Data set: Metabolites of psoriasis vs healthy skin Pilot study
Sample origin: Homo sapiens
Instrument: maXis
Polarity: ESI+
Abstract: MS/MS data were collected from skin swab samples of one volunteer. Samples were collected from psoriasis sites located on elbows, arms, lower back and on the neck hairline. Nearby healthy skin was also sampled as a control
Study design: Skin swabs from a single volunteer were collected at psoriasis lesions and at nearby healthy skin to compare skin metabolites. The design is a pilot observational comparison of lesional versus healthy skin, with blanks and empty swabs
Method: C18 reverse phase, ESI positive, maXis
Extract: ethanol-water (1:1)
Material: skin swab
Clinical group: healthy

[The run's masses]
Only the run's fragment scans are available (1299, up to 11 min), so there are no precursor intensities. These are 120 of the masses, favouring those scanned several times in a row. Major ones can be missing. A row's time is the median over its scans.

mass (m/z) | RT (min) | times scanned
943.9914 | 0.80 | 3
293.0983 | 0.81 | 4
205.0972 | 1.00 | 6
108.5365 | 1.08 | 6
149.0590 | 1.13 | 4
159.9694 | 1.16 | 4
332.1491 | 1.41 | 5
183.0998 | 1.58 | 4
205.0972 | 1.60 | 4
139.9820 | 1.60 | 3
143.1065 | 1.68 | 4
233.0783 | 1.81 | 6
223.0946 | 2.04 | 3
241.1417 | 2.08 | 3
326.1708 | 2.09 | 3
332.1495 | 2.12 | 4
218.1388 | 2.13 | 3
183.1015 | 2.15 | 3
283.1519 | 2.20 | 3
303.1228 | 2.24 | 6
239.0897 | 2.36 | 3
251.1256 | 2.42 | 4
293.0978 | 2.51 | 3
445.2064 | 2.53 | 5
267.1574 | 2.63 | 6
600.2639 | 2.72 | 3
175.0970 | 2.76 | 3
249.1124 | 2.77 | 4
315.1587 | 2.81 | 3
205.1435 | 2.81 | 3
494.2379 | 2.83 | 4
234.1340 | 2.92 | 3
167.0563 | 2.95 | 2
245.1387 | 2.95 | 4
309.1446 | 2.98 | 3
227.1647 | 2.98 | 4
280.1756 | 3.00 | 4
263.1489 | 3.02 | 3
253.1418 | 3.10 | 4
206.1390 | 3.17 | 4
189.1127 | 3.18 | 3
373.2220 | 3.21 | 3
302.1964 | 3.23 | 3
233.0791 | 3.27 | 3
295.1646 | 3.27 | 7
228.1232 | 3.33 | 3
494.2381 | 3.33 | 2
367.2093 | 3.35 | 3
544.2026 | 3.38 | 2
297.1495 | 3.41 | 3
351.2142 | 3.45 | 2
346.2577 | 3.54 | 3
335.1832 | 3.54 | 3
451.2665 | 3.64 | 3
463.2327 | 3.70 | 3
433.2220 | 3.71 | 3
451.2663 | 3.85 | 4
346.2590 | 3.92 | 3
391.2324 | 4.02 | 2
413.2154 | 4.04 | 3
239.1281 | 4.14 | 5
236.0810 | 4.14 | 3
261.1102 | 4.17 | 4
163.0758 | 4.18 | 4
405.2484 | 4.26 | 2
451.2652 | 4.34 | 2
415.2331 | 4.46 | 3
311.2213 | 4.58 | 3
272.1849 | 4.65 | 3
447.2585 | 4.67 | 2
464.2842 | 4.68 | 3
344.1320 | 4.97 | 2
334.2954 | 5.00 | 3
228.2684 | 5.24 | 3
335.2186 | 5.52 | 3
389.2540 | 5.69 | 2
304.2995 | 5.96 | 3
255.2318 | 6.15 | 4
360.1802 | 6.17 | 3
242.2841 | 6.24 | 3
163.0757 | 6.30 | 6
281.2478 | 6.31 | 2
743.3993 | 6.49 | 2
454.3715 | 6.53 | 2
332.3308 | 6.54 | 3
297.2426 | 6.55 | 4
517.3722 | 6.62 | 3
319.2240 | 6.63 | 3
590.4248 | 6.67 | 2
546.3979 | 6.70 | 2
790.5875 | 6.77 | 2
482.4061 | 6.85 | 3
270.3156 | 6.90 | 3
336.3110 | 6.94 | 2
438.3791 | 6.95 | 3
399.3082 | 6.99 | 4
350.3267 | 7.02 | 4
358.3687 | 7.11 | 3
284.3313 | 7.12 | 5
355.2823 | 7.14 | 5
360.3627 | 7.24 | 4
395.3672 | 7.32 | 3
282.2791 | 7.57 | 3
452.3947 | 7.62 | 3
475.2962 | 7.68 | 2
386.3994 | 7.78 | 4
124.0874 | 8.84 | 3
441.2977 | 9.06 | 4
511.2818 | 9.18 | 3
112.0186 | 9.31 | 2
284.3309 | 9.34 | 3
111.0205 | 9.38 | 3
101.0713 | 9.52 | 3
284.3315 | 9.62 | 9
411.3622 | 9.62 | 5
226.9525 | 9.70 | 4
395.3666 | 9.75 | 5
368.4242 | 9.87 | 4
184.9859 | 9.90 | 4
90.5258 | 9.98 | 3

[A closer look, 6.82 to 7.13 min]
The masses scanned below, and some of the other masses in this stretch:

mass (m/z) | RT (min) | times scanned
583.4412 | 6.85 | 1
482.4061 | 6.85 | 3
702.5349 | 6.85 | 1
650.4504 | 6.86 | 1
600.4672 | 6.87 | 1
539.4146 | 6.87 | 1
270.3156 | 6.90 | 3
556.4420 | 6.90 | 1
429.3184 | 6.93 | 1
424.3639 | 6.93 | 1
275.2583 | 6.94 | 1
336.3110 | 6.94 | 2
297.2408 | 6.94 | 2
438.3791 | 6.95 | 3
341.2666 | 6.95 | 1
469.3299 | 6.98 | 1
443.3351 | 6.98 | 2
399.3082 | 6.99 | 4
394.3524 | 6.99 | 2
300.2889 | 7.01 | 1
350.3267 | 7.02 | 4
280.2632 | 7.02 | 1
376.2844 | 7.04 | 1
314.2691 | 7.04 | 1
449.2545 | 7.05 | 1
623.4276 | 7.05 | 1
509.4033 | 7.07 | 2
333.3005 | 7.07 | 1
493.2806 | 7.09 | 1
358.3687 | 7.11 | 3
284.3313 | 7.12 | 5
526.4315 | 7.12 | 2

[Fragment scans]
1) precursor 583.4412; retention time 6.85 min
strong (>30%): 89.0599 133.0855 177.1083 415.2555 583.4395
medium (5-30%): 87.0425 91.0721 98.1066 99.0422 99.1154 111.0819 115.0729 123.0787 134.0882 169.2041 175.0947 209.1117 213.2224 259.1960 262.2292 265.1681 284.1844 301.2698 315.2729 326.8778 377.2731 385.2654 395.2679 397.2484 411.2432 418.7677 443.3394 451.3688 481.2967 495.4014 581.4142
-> Ion formula C30H63O10+; adduct and structure open. This scan alone may not settle the call. Much of the strong signal is not assigned to this ion.

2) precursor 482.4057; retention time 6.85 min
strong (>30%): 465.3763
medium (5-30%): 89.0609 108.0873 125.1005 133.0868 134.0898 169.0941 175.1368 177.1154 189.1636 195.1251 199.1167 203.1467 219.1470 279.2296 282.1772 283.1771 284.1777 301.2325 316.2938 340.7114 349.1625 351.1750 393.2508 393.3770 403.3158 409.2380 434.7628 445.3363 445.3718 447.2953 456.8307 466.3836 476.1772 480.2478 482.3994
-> Ion formula C25H56NO7+; adduct and structure open. This scan alone may not settle the call.

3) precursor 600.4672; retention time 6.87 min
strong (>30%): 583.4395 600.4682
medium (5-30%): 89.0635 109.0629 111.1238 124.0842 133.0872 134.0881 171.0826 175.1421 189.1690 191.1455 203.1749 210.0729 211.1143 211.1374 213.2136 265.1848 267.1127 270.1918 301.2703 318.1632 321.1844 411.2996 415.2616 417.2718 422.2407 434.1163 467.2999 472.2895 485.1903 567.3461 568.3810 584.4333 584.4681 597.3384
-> Ion formula C30H66NO10+; adduct and structure open. This scan alone may not settle the call.

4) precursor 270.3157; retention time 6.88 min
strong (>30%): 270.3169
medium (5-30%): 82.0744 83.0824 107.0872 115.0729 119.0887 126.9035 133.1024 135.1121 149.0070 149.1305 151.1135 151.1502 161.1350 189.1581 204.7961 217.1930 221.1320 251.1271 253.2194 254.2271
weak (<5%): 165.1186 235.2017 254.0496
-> Best ion formula, uncertain: C18H40N+.

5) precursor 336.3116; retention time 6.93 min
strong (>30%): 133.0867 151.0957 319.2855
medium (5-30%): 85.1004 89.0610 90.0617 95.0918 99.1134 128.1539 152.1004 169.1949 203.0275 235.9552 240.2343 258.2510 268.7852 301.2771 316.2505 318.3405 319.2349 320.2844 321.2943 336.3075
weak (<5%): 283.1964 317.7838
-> Tentatively Triethylene Glycol Monododecyl Ether, CCCCCCCCCCCCOCCOCCOCCO or a related isomer (C18H38O4, [M+NH4]+). This scan alone may not settle the call.
Possible structures for C18H38O4 [M+NH4]+ (probability): Triethylene Glycol Monododecyl Ether, CCCCCCCCCCCCOCCOCCOCCO, p=0.27; not listed, p=0.73
Peak formulas, by exact mass: m/z 336.3075 precursor; m/z 319.2855 C18H39O4+ loss of NH3; m/z 169.1949 C12H25+; m/z 151.0957 C6H15O4+; m/z 85.1004 C6H13+

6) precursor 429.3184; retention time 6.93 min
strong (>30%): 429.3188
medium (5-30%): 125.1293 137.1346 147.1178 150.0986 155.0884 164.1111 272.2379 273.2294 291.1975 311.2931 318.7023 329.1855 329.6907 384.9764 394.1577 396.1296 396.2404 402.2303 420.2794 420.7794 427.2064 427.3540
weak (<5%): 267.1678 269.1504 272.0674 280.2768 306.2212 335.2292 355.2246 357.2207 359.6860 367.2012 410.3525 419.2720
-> Best ion formula, uncertain: C22H46NaO6+. This ion alone may not settle the call.

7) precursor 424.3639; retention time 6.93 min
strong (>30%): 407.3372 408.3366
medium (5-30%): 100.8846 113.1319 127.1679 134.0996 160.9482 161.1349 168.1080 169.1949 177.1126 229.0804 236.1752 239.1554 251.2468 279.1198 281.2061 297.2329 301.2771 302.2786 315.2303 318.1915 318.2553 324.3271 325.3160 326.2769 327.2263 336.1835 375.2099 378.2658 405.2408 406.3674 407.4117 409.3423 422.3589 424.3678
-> Best ion formula, uncertain: C22H50NO6+. This scan alone may not settle the call. Much of the strong signal is not assigned to this ion.

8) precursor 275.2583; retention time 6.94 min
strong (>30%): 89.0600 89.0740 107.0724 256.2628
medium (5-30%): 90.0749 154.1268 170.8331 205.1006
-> Best ion formula, uncertain: C16H35O3+. Much of the strong signal is not assigned to this ion.

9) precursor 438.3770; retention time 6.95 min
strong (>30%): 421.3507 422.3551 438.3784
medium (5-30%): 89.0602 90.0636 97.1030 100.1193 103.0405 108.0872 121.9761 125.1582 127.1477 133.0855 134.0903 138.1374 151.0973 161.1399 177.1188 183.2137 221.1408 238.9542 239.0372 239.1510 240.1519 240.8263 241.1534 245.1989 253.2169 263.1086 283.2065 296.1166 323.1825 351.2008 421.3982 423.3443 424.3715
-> Mass differences fit NH3 to 421.3507. By mass alone: 161.1399 C6H17N4O+, 127.1477 C9H19+, 89.0602 C4H9O2+. Formula: undetermined. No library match.

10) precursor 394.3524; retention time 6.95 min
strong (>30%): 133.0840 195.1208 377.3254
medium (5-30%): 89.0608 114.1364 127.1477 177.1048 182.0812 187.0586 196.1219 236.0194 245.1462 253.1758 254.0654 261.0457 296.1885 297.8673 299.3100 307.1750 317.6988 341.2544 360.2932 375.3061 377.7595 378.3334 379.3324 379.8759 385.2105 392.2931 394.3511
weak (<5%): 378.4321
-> Best ion formula, uncertain: C21H48NO5+. This scan alone may not settle the call.

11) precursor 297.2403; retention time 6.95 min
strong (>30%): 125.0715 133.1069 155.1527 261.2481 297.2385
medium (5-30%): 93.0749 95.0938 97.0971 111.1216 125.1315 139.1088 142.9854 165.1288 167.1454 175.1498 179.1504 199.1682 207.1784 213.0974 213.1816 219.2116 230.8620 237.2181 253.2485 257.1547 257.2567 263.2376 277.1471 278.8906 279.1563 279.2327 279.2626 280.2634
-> Ion formula C16H34NaO3+; adduct and structure open. This ion alone may not settle the call. Much of the strong signal is not assigned to this ion.

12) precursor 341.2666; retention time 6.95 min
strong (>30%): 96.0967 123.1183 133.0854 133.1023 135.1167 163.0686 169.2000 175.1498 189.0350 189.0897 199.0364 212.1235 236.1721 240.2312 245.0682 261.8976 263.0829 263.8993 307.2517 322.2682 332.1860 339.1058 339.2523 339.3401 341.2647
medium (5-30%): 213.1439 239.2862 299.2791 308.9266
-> Comes out with scan 5, and together they fit one molecule, C18H38O4, as [M+NH4]+ there and [M+Na]+ here. The ion is then C18H38NaO4+.

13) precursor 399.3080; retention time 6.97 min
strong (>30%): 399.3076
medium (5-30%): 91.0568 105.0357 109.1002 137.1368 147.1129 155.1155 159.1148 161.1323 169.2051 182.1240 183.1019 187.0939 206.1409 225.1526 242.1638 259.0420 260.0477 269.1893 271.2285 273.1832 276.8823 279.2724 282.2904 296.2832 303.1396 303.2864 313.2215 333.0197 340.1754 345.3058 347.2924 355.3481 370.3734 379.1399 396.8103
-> Best ion formula, uncertain: C21H44NaO5+. This ion alone may not settle the call.

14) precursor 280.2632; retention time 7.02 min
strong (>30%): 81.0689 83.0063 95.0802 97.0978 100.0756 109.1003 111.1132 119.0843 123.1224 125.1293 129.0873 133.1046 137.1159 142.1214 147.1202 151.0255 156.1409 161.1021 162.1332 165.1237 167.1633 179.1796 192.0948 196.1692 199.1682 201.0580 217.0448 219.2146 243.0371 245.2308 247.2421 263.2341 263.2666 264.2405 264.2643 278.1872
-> By mass alone: 100.0756 C5H10NO+. Formula: undetermined. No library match.

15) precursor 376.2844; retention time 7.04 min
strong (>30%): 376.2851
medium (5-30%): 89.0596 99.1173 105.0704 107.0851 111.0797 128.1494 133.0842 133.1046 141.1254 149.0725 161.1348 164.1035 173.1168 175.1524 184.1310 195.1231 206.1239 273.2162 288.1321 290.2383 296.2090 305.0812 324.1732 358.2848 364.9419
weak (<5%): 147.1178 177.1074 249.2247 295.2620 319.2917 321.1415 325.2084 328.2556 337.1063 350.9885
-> Best ion formula, uncertain: C23H38NO3+.

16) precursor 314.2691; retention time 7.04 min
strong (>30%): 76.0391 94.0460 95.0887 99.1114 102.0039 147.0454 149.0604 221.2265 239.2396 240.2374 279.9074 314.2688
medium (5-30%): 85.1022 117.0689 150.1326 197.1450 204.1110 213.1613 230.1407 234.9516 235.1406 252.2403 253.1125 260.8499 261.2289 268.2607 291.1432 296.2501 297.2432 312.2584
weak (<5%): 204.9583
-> Likely N-palmitoylglycine, CCCCCCCCCCCCCCCC(=O)NCC(=O)O or a close isomer (C18H35NO3, [M+H]+). Much of the strong signal is not assigned to this ion.

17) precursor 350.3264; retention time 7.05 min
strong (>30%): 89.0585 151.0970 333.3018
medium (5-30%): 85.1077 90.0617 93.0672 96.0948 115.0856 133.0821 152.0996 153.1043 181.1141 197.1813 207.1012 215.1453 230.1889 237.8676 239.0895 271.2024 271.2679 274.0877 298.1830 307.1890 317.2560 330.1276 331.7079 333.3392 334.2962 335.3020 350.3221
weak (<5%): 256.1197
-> Best ion formula, uncertain: C19H44NO4+. Much of the strong signal is not assigned to this ion.

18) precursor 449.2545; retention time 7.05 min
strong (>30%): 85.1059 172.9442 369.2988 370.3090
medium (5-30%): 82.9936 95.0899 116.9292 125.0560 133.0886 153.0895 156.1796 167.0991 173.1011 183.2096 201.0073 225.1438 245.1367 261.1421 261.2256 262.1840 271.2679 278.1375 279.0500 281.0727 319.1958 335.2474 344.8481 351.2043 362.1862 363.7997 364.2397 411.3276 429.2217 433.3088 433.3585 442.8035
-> Best ion formula, uncertain: C20H42NaO7S+. Much of the strong signal is not assigned to this ion.

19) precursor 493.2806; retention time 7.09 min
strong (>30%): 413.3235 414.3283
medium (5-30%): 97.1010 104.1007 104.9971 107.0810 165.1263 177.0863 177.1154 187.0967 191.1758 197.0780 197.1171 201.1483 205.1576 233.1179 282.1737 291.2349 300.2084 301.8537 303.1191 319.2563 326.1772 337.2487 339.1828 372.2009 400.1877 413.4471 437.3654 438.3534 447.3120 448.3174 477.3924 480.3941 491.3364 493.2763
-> Mass differences fit SO3 to 413.3235. By mass alone: 107.0810 C3H11N2O2+, 97.1010 C7H13+. Formula: undetermined. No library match.

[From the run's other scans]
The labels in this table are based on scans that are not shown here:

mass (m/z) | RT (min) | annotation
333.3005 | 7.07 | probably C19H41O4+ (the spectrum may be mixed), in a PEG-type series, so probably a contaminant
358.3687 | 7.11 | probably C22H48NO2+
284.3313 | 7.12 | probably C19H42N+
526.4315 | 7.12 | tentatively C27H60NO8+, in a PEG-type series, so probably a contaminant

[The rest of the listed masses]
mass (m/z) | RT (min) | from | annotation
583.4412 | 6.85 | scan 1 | probably C30H63O10+ (the spectrum may be mixed)
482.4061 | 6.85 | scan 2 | probably C25H56NO7+, in a PEG-type series, so probably a contaminant
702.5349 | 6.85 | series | probably a PEG-type polymer or detergent, one of a series 44.026 Da apart in neutral mass
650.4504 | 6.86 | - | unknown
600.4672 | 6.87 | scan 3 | probably C30H66NO10+
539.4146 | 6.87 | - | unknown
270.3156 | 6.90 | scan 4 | tentatively C18H40N+
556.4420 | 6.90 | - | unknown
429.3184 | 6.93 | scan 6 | tentatively C22H46NaO6+
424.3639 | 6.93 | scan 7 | tentatively C22H50NO6+ (the spectrum may be mixed)
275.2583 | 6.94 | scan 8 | tentatively C16H35O3+ (the spectrum may be mixed)
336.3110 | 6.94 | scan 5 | tentatively Triethylene Glycol Monododecyl Ether or an isomer, C18H38O4 [M+NH4]+, usually a lab contaminant
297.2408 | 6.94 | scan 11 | probably C16H34NaO3+ (the spectrum may be mixed)
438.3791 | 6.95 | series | probably a PEG-type polymer or detergent, one of a series 44.026 Da apart in neutral mass
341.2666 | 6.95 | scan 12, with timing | probably [M+Na]+ of the molecule that gives 336.3110 (tentatively Triethylene Glycol Monododecyl Ether or an isomer), usually a lab contaminant
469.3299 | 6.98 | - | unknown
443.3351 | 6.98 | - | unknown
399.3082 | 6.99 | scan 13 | tentatively C21H44NaO5+
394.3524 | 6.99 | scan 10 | tentatively C21H48NO5+, in a PEG-type series, so probably a contaminant
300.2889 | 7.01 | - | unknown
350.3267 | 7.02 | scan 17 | tentatively C19H44NO4+ (the spectrum may be mixed), in a PEG-type series, so probably a contaminant
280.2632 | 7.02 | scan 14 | unknown
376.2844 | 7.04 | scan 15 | tentatively C23H38NO3+
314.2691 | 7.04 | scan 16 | likely N-palmitoylglycine or an isomer, C18H35NO3 [M+H]+ (the spectrum may be mixed)
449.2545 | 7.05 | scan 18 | tentatively C20H42NaO7S+ (the spectrum may be mixed)
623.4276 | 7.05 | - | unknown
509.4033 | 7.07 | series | probably a PEG-type polymer or detergent, one of a series 44.026 Da apart in neutral mass
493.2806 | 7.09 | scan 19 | unknown

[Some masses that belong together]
- At 6.94 min, 2 masses probably come from one molecule, tentatively Triethylene Glycol Monododecyl Ether or an isomer (C18H38O4), usually a lab contaminant: 336.3110 [M+NH4]+ and 341.2666 [M+Na]+.